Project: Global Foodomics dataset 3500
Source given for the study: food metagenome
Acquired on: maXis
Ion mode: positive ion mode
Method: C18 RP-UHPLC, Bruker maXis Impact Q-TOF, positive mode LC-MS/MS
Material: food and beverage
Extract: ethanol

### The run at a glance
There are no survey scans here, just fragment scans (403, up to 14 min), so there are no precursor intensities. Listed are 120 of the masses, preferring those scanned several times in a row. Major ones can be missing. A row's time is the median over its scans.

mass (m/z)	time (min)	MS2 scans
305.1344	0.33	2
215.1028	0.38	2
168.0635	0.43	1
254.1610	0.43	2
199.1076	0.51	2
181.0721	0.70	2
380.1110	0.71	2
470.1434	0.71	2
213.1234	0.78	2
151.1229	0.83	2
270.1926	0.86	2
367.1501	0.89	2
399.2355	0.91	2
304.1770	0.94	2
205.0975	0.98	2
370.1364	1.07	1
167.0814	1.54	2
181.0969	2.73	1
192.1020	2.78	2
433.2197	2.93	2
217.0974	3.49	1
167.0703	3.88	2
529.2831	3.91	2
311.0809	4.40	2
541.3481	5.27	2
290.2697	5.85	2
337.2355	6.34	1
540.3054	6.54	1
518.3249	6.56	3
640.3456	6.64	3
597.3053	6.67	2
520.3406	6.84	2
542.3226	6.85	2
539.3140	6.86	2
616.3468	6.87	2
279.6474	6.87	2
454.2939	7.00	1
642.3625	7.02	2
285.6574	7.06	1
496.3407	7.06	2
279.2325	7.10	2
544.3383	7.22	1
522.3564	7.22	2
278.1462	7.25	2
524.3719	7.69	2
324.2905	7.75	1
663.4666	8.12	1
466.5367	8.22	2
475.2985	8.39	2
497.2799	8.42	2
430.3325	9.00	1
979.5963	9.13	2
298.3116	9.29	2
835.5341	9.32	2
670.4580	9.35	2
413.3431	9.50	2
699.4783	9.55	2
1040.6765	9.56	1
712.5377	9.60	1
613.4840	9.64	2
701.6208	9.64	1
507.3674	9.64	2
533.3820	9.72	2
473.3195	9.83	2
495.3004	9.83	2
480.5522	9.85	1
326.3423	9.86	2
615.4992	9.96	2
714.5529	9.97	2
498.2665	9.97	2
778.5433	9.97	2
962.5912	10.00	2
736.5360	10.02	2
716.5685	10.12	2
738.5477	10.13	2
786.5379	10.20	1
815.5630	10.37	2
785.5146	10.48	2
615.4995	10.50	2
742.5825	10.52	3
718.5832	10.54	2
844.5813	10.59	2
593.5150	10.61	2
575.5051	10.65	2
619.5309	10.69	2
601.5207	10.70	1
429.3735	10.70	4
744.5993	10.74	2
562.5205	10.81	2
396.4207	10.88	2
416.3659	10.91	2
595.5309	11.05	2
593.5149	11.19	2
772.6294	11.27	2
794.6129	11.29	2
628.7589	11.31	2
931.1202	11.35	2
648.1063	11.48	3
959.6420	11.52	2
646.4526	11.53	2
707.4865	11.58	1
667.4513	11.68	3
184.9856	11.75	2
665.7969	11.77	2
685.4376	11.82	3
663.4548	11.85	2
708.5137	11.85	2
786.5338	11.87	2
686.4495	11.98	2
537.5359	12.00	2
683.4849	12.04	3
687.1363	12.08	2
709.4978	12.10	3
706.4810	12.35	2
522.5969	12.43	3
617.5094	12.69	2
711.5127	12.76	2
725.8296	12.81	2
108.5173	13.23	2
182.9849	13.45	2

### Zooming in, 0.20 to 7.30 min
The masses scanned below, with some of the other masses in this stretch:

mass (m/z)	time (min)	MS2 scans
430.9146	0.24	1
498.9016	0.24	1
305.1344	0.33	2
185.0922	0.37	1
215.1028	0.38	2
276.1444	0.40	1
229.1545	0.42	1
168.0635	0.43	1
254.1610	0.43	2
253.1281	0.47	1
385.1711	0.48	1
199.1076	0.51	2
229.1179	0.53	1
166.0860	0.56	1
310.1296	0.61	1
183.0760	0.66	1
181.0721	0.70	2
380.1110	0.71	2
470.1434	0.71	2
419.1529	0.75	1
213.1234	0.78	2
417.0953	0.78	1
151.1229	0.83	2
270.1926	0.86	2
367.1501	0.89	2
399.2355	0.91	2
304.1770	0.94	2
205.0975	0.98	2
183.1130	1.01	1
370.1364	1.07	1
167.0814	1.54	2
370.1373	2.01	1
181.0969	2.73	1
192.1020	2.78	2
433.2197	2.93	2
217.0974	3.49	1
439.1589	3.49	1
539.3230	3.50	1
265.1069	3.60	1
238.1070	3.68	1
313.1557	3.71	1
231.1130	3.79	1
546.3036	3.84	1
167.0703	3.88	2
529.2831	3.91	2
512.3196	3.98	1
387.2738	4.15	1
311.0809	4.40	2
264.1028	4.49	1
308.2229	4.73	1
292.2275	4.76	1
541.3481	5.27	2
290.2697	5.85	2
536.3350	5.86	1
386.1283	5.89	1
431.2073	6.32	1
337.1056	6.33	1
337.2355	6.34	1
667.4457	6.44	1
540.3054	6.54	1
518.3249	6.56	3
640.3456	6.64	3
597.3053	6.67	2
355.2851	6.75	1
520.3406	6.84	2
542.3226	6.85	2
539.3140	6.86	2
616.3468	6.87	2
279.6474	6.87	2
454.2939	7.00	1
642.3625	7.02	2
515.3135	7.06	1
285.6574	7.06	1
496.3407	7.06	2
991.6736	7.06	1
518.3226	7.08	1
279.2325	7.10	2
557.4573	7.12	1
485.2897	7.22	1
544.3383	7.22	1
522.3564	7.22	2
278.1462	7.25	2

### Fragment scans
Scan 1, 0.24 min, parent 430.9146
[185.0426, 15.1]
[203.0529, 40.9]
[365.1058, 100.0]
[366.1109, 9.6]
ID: Likely salt cluster ion.

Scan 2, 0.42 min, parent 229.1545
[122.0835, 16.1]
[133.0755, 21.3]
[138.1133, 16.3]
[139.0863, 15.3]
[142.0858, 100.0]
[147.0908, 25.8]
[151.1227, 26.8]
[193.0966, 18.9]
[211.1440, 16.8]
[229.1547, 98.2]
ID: Tentative composition C11H21N2O3+.
Annotated peaks: 122.0835 C7H10N2+• | 133.0755 C8H9N2+ | 139.0863 C7H11N2O+ (C4H10O2 lost) | 142.0858 C7H12NO2+ (C4H9NO lost) | 147.0908 C9H11N2+ | 151.1227 C9H15N2+ (C2H6O3 lost) | 211.1440 C11H19N2O2+ (H2O lost) | 229.1547 C11H21N2O3+ precursor

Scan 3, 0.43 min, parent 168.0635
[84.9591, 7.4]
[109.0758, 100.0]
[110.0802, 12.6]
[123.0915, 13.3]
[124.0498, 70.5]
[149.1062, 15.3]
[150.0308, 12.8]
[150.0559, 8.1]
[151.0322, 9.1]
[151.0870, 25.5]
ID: Composition C6H11NNaO3+; not identified further. Another ion of the same compound would help confirm this. Some main peaks are unassigned, so the spectrum may be mixed.

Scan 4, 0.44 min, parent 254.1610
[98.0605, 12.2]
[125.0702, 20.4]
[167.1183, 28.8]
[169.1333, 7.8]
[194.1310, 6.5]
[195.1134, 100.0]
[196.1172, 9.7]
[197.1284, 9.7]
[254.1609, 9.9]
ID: [M+H]+ of C11H19N5O2; a weak lead is Verpacamide A, NC(N)=NCCCC1NC(=O)C2CCCN2C1=O or something close to it.
Annotated peaks: 98.0605 C5H8NO+ | 125.0702 C6H9N2O+ | 167.1183 C9H15N2O+ (C2H5N3O lost) | 169.1333 C9H17N2O+ (C2H3N3O lost) | 195.1134 C10H15N2O2+ (CH5N3 lost) | 197.1284 C10H17N2O2+ (CH3N3 lost)

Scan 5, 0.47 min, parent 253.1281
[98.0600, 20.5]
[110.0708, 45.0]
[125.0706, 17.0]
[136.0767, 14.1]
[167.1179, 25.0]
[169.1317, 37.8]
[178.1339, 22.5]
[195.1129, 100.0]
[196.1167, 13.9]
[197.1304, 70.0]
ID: [M+H]+ of C11H16N4O3; a weak lead is Pro-His, O=C(O)C(Cc1cnc[nH]1)NC(=O)C1CCCN1 or something close to it. Likely class: Carboxylic acids and derivatives.
Annotated peaks: 98.0600 C5H8NO+ | 110.0708 C5H8N3+ | 125.0706 C6H9N2O+ | 167.1179 C9H15N2O+ (C2H2N2O2 lost) | 178.1339 C10H16N3+ (CHNO3 lost) | 195.1129 C10H15N2O2+ (CH2N2O lost)
Structure candidates for C11H16N4O3 [M+H]+, most likely first: 39% Pro-His, O=C(O)C(Cc1cnc[nH]1)NC(=O)C1CCCN1 | 6% Histidylproline, NC(Cc1c[nH]cn1)C(=O)N1CCCC1C(=O)O | 55% something else

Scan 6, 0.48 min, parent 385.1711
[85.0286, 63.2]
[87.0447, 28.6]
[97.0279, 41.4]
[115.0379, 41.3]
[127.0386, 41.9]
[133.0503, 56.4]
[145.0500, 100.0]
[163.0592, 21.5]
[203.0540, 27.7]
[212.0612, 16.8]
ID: Likely formula C15H28O11 ([M+H]+, ion C15H29O11+).
Annotated peaks: 85.0286 C4H5O2+ | 87.0447 C4H7O2+ | 97.0279 C5H5O2+ | 127.0386 C6H7O3+ | 133.0503 C5H9O4+ | 145.0500 C6H9O4+ | 163.0592 C6H11O5+ | 203.0540 C8H11O6+

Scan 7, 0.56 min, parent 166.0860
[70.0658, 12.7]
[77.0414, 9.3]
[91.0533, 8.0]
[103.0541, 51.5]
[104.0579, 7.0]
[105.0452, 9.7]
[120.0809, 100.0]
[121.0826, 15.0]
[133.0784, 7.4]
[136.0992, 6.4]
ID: Likely Phenylalanine, NC(Cc1ccccc1)C(=O)O (C9H11NO2, [M+H]+). Likely class: Carboxylic acids and derivatives. A better scan would help confirm this.
Annotated peaks: 70.0658 C4H8N+ (C5H4O2 lost) | 91.0533 C7H7+ benzyl/tropylium | 103.0541 C8H7+ (CH5NO2 lost) | 120.0809 C8H10N+ phenylalanine immonium
Structure candidates for C9H11NO2 [M+H]+, most likely first: 83% Phenylalanine, NC(Cc1ccccc1)C(=O)O | 17% something else

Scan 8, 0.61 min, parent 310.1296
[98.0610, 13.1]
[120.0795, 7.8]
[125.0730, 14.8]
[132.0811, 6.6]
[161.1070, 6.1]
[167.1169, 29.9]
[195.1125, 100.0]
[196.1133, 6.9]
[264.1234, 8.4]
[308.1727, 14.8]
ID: Composition C15H20NO6+; not identified further. A better scan would help confirm this. Some main peaks are unassigned, so the spectrum may be mixed.

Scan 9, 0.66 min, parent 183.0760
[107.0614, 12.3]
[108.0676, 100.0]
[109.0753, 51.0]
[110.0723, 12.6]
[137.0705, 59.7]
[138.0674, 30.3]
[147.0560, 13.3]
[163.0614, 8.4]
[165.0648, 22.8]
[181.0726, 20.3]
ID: Likely formula C8H10N2O3 ([M+H]+, ion C8H11N2O3+).
Annotated peaks: 108.0676 C6H8N2+• | 109.0753 C6H9N2+ (C2H2O3 lost) | 137.0705 C7H9N2O+ (CH2O2 lost) | 147.0560 C8H7N2O+ (2 H2O lost) | 165.0648 C8H9N2O2+ (H2O lost)

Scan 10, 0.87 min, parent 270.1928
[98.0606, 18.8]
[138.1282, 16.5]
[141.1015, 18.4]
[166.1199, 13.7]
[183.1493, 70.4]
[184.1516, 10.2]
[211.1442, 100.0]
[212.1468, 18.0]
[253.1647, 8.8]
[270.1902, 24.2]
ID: [M+H]+ of C12H23N5O2; a weak lead is cyclo(L-Leu-Arg), CC(C)CC1NC(=O)C(CCCNC(=N)N)NC1=O or something close to it.
Annotated peaks: 98.0606 C5H8NO+ | 138.1282 C9H16N+ | 141.1015 C7H13N2O+ | 183.1493 C10H19N2O+ (C2H5N3O lost) | 211.1442 C11H19N2O2+ (CH5N3 lost) | 253.1647 C12H21N4O2+ (NH3 lost) | 270.1902 C12H24N5O2+ precursor

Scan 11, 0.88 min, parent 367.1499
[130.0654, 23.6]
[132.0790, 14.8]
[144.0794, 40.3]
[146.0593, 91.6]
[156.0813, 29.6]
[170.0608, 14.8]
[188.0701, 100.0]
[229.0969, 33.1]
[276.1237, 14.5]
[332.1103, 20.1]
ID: Likely 1-beta-D-Glucopyranosyl-L-tryptophan, NC(Cc1cn(C2OC(CO)C(O)C(O)C2O)c2ccccc12)C(=O)O (C17H22N2O7, [M+H]+). Likely class: Nucleoside and nucleotide analogues.
Annotated peaks: 130.0654 C9H8N+ indolylmethyl (quinolinium) | 146.0593 C9H8NO+ | 156.0813 C11H10N+ | 170.0608 C11H8NO+ | 188.0701 C11H10NO2+ | 229.0969 C13H13N2O2+ | 276.1237 C15H18NO4+ (C2H5NO3 lost)
Structure candidates for C17H22N2O7 [M+H]+, most likely first: 70% 1-beta-D-Glucopyranosyl-L-tryptophan, NC(Cc1cn(C2OC(CO)C(O)C(O)C2O)c2ccccc12)C(=O)O | 9% Tryptophan 2-C-mannoside, NC(Cc1c(C2OC(CO)C(O)C(O)C2O)[nH]c2ccccc12)C(=O)O | 21% something else

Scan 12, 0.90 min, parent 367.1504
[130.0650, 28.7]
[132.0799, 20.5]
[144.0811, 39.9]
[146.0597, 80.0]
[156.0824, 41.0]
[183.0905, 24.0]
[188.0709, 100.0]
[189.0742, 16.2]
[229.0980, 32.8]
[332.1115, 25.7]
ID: Likely 1-beta-D-Glucopyranosyl-L-tryptophan, NC(Cc1cn(C2OC(CO)C(O)C(O)C2O)c2ccccc12)C(=O)O (C17H22N2O7, [M+H]+). Likely class: Nucleoside and nucleotide analogues.
Annotated peaks: 130.0650 C9H8N+ indolylmethyl (quinolinium) | 132.0799 C9H10N+ | 144.0811 C10H10N+ | 146.0597 C9H8NO+ | 188.0709 C11H10NO2+ | 229.0980 C13H13N2O2+ | 332.1115 C17H18NO6+ (H2O + NH3 lost)
Structure candidates for C17H22N2O7 [M+H]+, most likely first: 71% 1-beta-D-Glucopyranosyl-L-tryptophan, NC(Cc1cn(C2OC(CO)C(O)C(O)C2O)c2ccccc12)C(=O)O | 9% Tryptophan 2-C-mannoside, NC(Cc1c(C2OC(CO)C(O)C(O)C2O)[nH]c2ccccc12)C(=O)O | 20% something else

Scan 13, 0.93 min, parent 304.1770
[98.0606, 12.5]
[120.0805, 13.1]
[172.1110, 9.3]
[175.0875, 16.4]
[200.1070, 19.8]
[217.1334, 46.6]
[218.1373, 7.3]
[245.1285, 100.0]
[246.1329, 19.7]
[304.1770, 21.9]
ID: [M+H]+ of C15H21N5O2; probably N=C(N)NCCCC1NC(=O)C(Cc2ccccc2)NC1=O or a near isomer.
Annotated peaks: 98.0606 C5H8NO+ | 120.0805 C8H10N+ | 175.0875 C10H11N2O+ | 200.1070 C13H14NO+ | 217.1334 C13H17N2O+ (C2H5N3O lost) | 245.1285 C14H17N2O2+ (CH5N3 lost) | 304.1770 C15H22N5O2+ precursor

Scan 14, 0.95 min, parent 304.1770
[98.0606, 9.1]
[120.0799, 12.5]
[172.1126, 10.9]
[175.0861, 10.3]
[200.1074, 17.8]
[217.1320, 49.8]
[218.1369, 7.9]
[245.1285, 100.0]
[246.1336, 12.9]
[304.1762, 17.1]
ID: [M+H]+ of C15H21N5O2; probably N=C(N)NCCCC1NC(=O)C(Cc2ccccc2)NC1=O or a near isomer. Likely class: Carboxylic acids and derivatives.
Annotated peaks: 98.0606 C5H8NO+ | 120.0799 C8H10N+ | 172.1126 C12H14N+ | 175.0861 C10H11N2O+ | 200.1074 C13H14NO+ | 217.1320 C11H15N5+• | 245.1285 C14H17N2O2+ (CH5N3 lost) | 304.1762 C15H22N5O2+ precursor

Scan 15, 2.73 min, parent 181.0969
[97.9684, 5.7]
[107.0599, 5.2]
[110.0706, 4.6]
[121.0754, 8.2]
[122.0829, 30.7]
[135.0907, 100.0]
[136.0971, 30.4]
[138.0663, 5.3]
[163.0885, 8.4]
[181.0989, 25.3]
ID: Tentative composition C9H13N2O2+. The call may need more than this one scan.
Annotated peaks: 107.0599 C6H7N2+ (C3H6O2 lost) | 121.0754 C7H9N2+ (C2H4O2 lost) | 122.0829 C7H10N2+• | 135.0907 C8H11N2+ (CH2O2 lost) | 181.0989 C9H13N2O2+ precursor

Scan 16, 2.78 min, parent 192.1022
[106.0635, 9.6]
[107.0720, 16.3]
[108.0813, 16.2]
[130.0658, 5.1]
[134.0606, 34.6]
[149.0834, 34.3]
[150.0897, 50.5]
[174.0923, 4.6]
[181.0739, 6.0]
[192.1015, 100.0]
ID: Composition C11H14NO2+; not identified further. A better scan would help confirm this.
Annotated peaks: 107.0720 C7H9N+• | 108.0813 C7H10N+ (C4H4O2 lost) | 130.0658 C9H8N+ (C2H6O2 lost) | 134.0606 C8H8NO+ (C3H6O lost) | 149.0834 C9H11NO+• | 174.0923 C11H12NO+ (H2O lost) | 192.1015 C11H14NO2+ precursor

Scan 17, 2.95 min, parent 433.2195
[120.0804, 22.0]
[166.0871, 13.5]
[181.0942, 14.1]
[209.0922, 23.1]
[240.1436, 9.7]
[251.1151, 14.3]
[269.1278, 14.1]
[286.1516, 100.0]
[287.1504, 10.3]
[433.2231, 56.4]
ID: By mass alone: 120.0804 C8H10N+. Often a marker: 120.0804 (phenylalanine immonium); isomers are possible. No formula scored well. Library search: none.

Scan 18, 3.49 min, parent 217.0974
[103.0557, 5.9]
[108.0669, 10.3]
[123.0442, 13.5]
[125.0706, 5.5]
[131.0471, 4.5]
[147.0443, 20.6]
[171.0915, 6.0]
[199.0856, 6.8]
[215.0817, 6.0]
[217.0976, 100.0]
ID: Likely formula C12H12N2O2 ([M+H]+, ion C12H13N2O2+).
Annotated peaks: 123.0442 C7H7O2+ (C5H6N2 lost) | 125.0706 C6H9N2O+ (C6H4O lost) | 147.0443 C9H7O2+ (C3H6N2 lost) | 171.0915 C11H11N2+ (CH2O2 lost) | 199.0856 C12H11N2O+ (H2O lost) | 217.0976 C12H13N2O2+ precursor
Structure candidates for C12H12N2O2 [M+H]+, most likely first: 8% Cc1cncc(Cc2ccc(O)c(O)c2)n1 (in silico) | 6% Cc1cnc(Cc2ccc(O)c(O)c2)cn1 (in silico) | 86% something else

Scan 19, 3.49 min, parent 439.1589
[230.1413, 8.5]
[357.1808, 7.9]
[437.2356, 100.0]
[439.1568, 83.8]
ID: Tentative composition C19H28NaO10+. Another ion of the same compound would help confirm this.

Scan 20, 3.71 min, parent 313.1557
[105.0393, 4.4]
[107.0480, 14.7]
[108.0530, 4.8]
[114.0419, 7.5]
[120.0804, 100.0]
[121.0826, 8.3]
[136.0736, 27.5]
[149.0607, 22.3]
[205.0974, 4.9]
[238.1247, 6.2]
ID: [M+H]+ of C18H20N2O3; probably Phe-Phe, NC(Cc1ccccc1)C(=O)NC(Cc1ccccc1)C(=O)O or a near isomer. Likely class: Carboxylic acids and derivatives. A better scan would help confirm this.
Annotated peaks: 120.0804 C8H10N+ | 205.0974 C11H13N2O2+

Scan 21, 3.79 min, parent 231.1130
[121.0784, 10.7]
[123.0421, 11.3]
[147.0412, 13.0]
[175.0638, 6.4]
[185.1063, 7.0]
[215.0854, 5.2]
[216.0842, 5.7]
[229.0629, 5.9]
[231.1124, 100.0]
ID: Composition C13H15N2O2+; not identified further. A better scan would help confirm this.

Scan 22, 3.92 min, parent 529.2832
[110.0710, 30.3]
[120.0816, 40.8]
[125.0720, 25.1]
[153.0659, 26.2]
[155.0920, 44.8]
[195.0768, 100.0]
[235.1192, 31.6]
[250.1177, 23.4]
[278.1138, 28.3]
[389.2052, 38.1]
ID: By mass alone: 155.0920 C6H11N4O+, 153.0659 C7H9N2O2+, 120.0816 C8H10N+, 110.0710 C5H8N3+. Often a marker: 120.0816 (phenylalanine immonium), 110.0710 (histidine immonium); isomers are possible. No formula scored well. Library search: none.

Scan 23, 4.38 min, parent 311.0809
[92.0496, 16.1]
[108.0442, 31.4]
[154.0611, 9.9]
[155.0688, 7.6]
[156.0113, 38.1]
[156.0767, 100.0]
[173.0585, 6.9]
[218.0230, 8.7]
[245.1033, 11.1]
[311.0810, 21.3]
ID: Likely Sulfadimethoxine, COc1cc(NS(=O)(=O)c2ccc(N)cc2)nc(OC)n1 (C12H14N4O4S, [M+H]+). Likely class: Benzene and substituted derivatives.
Annotated peaks: 92.0496 C6H6N+ (*c1ccc(N)cc1) | 108.0442 C6H6NO+ | 154.0611 C6H8N3O2+ (*Nc1cc(OC)nc(OC)n1) | 156.0113 C6H6NO2S+ (*S(=O)(=O)c1ccc(N)cc1) | 156.0767 C6H10N3O2+ (*Nc1cc(OC)nc(OC)n1) | 218.0230 C6H8N3O4S+ (*S(=O)(=O)Nc1cc(OC)nc(OC)n1) | 245.1033 C12H13N4O2+ (H2O2S lost) | 311.0810 C12H15N4O4S+ precursor
Structure candidates for C12H14N4O4S [M+H]+, most likely first: 79% Sulfadimethoxine, COc1cc(NS(=O)(=O)c2ccc(N)cc2)nc(OC)n1 | 9% sulphamoprine, COc1cc(OC)nc(NS(=O)(=O)c2ccc(N)cc2)n1 | 5% Sulfadoxine, COc1ncnc(NS(=O)(=O)c2ccc(N)cc2)c1OC | 7% something else

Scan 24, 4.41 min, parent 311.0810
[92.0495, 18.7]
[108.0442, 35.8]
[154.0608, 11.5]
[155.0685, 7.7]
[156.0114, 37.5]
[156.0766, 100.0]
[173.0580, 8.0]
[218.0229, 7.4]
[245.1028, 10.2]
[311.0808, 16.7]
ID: Likely Sulfadimethoxine, COc1cc(NS(=O)(=O)c2ccc(N)cc2)nc(OC)n1 (C12H14N4O4S, [M+H]+). Likely class: Benzene and substituted derivatives.
Annotated peaks: 92.0495 C6H6N+ (*c1ccc(N)cc1) | 108.0442 C6H6NO+ | 154.0608 C6H8N3O2+ (*Nc1cc(OC)nc(OC)n1) | 156.0114 C6H6NO2S+ (*S(=O)(=O)c1ccc(N)cc1) | 156.0766 C6H10N3O2+ (*Nc1cc(OC)nc(OC)n1) | 218.0229 C6H8N3O4S+ (*S(=O)(=O)Nc1cc(OC)nc(OC)n1) | 245.1028 C12H13N4O2+ (H2O2S lost) | 311.0808 C12H15N4O4S+ precursor
Structure candidates for C12H14N4O4S [M+H]+, most likely first: 79% Sulfadimethoxine, COc1cc(NS(=O)(=O)c2ccc(N)cc2)nc(OC)n1 | 9% sulphamoprine, COc1cc(OC)nc(NS(=O)(=O)c2ccc(N)cc2)n1 | 5% Sulfadoxine, COc1ncnc(NS(=O)(=O)c2ccc(N)cc2)c1OC | 7% something else

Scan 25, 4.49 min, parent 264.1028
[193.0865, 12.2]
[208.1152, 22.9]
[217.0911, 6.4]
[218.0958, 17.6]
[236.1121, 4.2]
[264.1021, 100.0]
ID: Tentative composition C17H14NO2+.

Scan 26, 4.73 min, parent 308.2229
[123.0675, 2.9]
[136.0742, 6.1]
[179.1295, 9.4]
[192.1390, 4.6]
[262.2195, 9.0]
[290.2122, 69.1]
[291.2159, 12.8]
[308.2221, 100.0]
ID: Likely formula C18H29NO3 ([M+H]+, ion C18H30NO3+). A better scan would help confirm this.
Annotated peaks: 179.1295 C11H17NO+• | 192.1390 C12H18NO+ | 290.2122 C18H28NO2+ (H2O lost) | 308.2221 C18H30NO3+ precursor

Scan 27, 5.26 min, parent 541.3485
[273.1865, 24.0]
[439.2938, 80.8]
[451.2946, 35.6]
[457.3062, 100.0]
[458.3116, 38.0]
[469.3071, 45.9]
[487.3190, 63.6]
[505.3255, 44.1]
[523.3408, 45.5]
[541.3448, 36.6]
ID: Likely formula C28H48N2O8 ([M+H]+, ion C28H49N2O8+).
Annotated peaks: 439.2938 C27H39N2O3+ | 451.2946 C28H39N2O3+ | 457.3062 C27H41N2O4+ | 469.3071 C28H41N2O4+ | 487.3190 C28H43N2O5+ (3 H2O lost) | 505.3255 C28H45N2O6+ (2 H2O lost) | 541.3448 C28H49N2O8+ precursor

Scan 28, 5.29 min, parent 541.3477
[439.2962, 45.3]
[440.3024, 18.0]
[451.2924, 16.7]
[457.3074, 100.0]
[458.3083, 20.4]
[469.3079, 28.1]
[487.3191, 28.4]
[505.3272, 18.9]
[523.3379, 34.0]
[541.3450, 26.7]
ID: Likely formula C28H48N2O8 ([M+H]+, ion C28H49N2O8+).
Annotated peaks: 439.2962 C27H39N2O3+ | 451.2924 C25H41NO6+• | 457.3074 C27H41N2O4+ | 469.3079 C28H41N2O4+ | 487.3191 C28H43N2O5+ (3 H2O lost) | 505.3272 C28H45N2O6+ (2 H2O lost) | 523.3379 C28H47N2O7+ (H2O lost) | 541.3450 C28H49N2O8+ precursor

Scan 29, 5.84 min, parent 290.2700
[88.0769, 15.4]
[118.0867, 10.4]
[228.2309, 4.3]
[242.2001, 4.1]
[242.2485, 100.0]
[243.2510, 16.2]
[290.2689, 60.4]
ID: Likely formula C16H35NO3 ([M+H]+, ion C16H36NO3+). Likely class: Organonitrogen compounds.
Annotated peaks: 118.0867 C5H12NO2+ | 228.2309 C14H30NO+ (C2H6O2 lost) | 242.2485 C15H32NO+ (CH4O2 lost) | 290.2689 C16H36NO3+ precursor
Structure candidates for C16H35NO3 [M+H]+, most likely first: 46% N,N-bis(2-hydroxyethyl)dodecan-1-amine oxide, CCCCCCCCCCCC[N+]([O-])(CCO)CCO | 54% something else

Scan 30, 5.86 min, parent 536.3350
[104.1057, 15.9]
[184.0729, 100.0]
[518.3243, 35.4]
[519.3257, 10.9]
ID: Likely formula C26H50NO8P ([M+H]+, ion C26H51NO8P+). Likely class: Glycerophospholipids.
Annotated peaks: 184.0729 C5H15NO4P+ | 518.3243 C26H49NO7P+ (H2O lost)

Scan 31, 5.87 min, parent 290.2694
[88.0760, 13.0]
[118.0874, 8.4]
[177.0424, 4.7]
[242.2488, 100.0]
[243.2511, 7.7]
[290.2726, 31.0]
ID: Likely formula C16H35NO3 ([M+H]+, ion C16H36NO3+). Likely class: Organonitrogen compounds.
Annotated peaks: 88.0760 C4H10NO+ | 242.2488 C15H32NO+ (CH4O2 lost)
Structure candidates for C16H35NO3 [M+H]+, most likely first: 46% N,N-bis(2-hydroxyethyl)dodecan-1-amine oxide, CCCCCCCCCCCC[N+]([O-])(CCO)CCO | 54% something else

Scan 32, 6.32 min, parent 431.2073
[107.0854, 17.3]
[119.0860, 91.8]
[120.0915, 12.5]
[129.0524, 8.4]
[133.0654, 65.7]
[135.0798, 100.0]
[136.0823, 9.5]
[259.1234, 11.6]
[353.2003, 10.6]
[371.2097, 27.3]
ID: Composition C24H31O7+; not identified further. A better scan would help confirm this.
Annotated peaks: 107.0854 C8H11+ | 119.0860 C9H11+ | 133.0654 C9H9O+ | 135.0798 C9H11O+

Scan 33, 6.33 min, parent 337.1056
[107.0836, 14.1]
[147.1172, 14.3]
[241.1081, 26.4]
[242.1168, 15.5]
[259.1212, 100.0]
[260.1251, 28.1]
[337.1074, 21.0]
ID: Tentative composition C20H17O5+. A better scan would help confirm this.

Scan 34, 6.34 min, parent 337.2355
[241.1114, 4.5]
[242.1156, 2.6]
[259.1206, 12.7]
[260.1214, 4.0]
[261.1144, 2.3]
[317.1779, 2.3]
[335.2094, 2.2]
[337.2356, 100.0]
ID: Tentative composition C18H34NaO4+. A better scan would help confirm this.

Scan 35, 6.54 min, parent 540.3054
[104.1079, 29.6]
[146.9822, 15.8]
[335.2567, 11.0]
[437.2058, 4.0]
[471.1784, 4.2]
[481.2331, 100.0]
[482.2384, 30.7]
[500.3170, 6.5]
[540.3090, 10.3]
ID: Likely formula C26H48NO7P ([M+Na]+, ion C26H48NNaO7P+).
Annotated peaks: 104.1079 C5H14NO+ | 146.9822 C2H5NaO4P+ | 437.2058 C21H35NaO6P+ | 481.2331 C23H39NaO7P+ (C3H9N lost) | 540.3090 C26H48NNaO7P+ precursor

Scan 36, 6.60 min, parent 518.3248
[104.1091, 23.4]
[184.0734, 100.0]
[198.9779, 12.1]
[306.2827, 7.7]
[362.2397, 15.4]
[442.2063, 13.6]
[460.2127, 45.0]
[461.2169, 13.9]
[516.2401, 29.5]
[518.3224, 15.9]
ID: Elutes with scan 35, and the two masses fit one molecule, C26H48NO7P, as [M+Na]+ there and [M+H]+ here. That would make the ion C26H49NO7P+.

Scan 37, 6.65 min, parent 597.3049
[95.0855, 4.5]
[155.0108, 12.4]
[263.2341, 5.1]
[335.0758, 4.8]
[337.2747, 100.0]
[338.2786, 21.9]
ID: A weak lead: LPI 18:2, C27H49O12P, [M+H]+.
Annotated peaks: 95.0855 C7H11+ | 155.0108 C3H8O5P+ | 337.2747 C21H37O3+

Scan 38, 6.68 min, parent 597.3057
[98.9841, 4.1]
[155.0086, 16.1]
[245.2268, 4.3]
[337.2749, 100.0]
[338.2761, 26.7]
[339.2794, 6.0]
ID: A weak lead: LPI 18:2, C27H49O12P, [M+H]+.
Annotated peaks: 98.9841 H4O4P+ | 245.2268 C18H29+ | 337.2749 C21H37O3+

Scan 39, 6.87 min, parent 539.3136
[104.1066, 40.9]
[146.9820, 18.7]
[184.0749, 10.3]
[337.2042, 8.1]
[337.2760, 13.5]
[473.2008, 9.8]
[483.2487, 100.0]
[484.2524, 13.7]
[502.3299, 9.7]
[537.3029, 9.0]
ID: Tentative composition C27H49NaO7P+. Another ion of the same compound would help confirm this.
Annotated peaks: 146.9820 C2H5NaO4P+ | 483.2487 C23H41NaO7P+ (C4H8 lost)

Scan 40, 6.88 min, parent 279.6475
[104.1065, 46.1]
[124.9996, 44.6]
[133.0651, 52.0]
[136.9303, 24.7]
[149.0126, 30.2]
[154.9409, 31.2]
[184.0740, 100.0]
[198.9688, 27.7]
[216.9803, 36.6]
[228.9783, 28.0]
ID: Likely inorganic or metal-containing ion. A better scan would help confirm this.

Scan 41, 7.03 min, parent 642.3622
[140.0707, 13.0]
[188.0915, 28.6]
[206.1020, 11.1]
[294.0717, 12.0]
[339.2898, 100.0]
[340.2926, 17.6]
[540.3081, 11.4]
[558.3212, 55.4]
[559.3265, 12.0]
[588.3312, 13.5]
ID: Neutral losses: 3 H2O to 588.3312. By mass alone: 140.0707 C7H10NO2+. No formula scored well. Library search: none.

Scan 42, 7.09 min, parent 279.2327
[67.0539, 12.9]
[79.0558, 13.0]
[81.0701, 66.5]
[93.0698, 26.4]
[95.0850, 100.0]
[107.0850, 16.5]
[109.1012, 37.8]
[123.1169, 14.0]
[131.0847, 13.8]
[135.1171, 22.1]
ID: Likely the lipid FA 18:3 (C18H30O2, [M+H]+).
Annotated peaks: 67.0539 C5H7+ | 81.0701 C6H9+ | 93.0698 C7H9+ | 95.0850 C7H11+ | 107.0850 C8H11+ | 109.1012 C8H13+ | 123.1169 C9H15+ | 131.0847 C10H11+ | 135.1171 C10H15+

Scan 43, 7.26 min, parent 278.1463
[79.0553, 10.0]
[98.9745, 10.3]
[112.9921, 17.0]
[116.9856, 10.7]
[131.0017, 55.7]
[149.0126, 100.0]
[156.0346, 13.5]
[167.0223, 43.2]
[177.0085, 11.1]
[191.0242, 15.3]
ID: No formula scored well. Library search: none.

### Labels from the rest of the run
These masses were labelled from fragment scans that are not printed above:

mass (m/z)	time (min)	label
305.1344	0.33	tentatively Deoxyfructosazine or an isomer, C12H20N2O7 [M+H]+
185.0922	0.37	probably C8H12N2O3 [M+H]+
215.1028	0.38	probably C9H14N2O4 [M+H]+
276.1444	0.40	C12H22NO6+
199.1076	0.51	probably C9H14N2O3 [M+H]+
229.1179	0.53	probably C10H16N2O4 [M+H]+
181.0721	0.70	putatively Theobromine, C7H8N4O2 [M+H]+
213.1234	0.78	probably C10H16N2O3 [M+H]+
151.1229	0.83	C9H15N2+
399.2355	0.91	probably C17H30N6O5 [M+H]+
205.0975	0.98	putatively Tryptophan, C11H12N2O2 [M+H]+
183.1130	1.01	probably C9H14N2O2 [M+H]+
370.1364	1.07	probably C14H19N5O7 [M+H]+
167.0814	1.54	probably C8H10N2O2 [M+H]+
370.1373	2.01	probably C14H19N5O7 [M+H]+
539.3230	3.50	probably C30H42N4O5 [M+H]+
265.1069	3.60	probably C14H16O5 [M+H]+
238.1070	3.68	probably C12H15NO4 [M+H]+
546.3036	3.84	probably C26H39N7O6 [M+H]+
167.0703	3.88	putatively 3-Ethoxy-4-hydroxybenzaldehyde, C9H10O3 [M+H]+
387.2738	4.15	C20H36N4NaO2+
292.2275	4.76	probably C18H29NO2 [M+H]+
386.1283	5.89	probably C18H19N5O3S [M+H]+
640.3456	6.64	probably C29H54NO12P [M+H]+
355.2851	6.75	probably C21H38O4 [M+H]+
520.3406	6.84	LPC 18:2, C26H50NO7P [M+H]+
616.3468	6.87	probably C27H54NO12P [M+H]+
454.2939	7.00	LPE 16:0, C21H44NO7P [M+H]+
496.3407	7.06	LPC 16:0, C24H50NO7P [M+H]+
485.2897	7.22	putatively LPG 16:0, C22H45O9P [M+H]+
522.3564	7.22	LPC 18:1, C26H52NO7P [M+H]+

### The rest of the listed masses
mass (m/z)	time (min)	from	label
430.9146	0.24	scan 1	probably a salt cluster ion
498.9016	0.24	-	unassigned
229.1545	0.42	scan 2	tentatively C11H21N2O3+
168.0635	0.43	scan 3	probably C6H11NNaO3+ (the spectrum may be mixed)
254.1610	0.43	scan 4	tentatively Verpacamide A or an isomer, C11H19N5O2 [M+H]+
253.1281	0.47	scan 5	tentatively Pro-His or an isomer, C11H16N4O3 [M+H]+
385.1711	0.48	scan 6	probably C15H28O11 [M+H]+
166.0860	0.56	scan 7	likely Phenylalanine, C9H11NO2 [M+H]+
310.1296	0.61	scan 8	probably C15H20NO6+ (the spectrum may be mixed)
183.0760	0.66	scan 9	probably C8H10N2O3 [M+H]+
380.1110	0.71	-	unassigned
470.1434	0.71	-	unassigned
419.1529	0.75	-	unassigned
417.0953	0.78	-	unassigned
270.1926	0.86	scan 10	tentatively cyclo(L-Leu-Arg) or an isomer, C12H23N5O2 [M+H]+
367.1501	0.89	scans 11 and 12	likely 1-beta-D-Glucopyranosyl-L-tryptophan, C17H22N2O7 [M+H]+
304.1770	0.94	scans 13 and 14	likely N=C(N)NCCCC1NC(=O)C(Cc2ccccc2)NC1=O or an isomer, C15H21N5O2 [M+H]+
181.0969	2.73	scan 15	tentatively C9H13N2O2+
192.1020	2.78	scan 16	probably C11H14NO2+
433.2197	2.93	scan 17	unassigned
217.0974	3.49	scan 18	probably C12H12N2O2 [M+H]+
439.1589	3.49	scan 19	tentatively C19H28NaO10+
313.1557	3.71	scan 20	likely Phe-Phe or an isomer, C18H20N2O3 [M+H]+
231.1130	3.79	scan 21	probably C13H15N2O2+
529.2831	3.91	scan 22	unassigned
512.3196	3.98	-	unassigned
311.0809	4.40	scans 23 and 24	likely Sulfadimethoxine, C12H14N4O4S [M+H]+, often an added standard
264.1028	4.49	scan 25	tentatively C17H14NO2+
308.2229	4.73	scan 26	probably C18H29NO3 [M+H]+
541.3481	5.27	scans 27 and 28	probably C28H48N2O8 [M+H]+
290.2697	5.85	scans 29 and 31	probably C16H35NO3 [M+H]+
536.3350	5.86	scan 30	probably C26H50NO8P [M+H]+
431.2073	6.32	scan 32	probably C24H31O7+
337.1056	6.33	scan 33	tentatively C20H17O5+
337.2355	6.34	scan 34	tentatively C18H34NaO4+
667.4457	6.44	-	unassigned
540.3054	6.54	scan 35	probably C26H48NO7P [M+Na]+
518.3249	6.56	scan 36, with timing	probably [M+H]+ of the molecule that gives 540.3054 (C26H48NO7P)
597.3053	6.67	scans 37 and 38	tentatively LPI 18:2, C27H49O12P [M+H]+
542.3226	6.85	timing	probably [M+Na]+ of the molecule that gives 520.3406 (LPC 18:2)
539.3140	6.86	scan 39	tentatively C27H49NaO7P+
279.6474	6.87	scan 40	probably an inorganic or metal-containing ion
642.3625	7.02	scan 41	unassigned
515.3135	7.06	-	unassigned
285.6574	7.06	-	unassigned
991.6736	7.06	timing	probably [2M+H]+ of the molecule that gives 496.3407 (LPC 16:0)
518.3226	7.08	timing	probably [M+Na]+ of the molecule that gives 496.3407 (LPC 16:0)
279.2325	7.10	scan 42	likely FA 18:3, C18H30O2 [M+H]+
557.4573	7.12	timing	probably [2M+H]+ of the molecule that gives 279.2325 (likely FA 18:3)
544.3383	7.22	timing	probably [M+Na]+ of the molecule that gives 522.3564 (LPC 18:1)
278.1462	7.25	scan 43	unassigned

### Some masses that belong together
- At 6.54 min, 2 masses probably come from one molecule, C26H48NO7P: 540.3054 [M+Na]+ and 518.3249 [M+H]+.
- At 6.84 min, 2 masses probably come from one molecule, LPC 18:2 (C26H50NO7P): 520.3406 [M+H]+ and 542.3226 [M+Na]+.
- At 7.06 min, 3 masses probably come from one molecule, LPC 16:0 (C24H50NO7P): 496.3407 [M+H]+, 518.3226 [M+Na]+ and 991.6736 [2M+H]+.
- At 7.10 min, 2 masses probably come from one molecule, likely FA 18:3 (C18H30O2): 279.2325 [M+H]+ and 557.4573 [2M+H]+.
- At 7.22 min, 2 masses probably come from one molecule, LPC 18:1 (C26H52NO7P): 522.3564 [M+H]+ and 544.3383 [M+Na]+.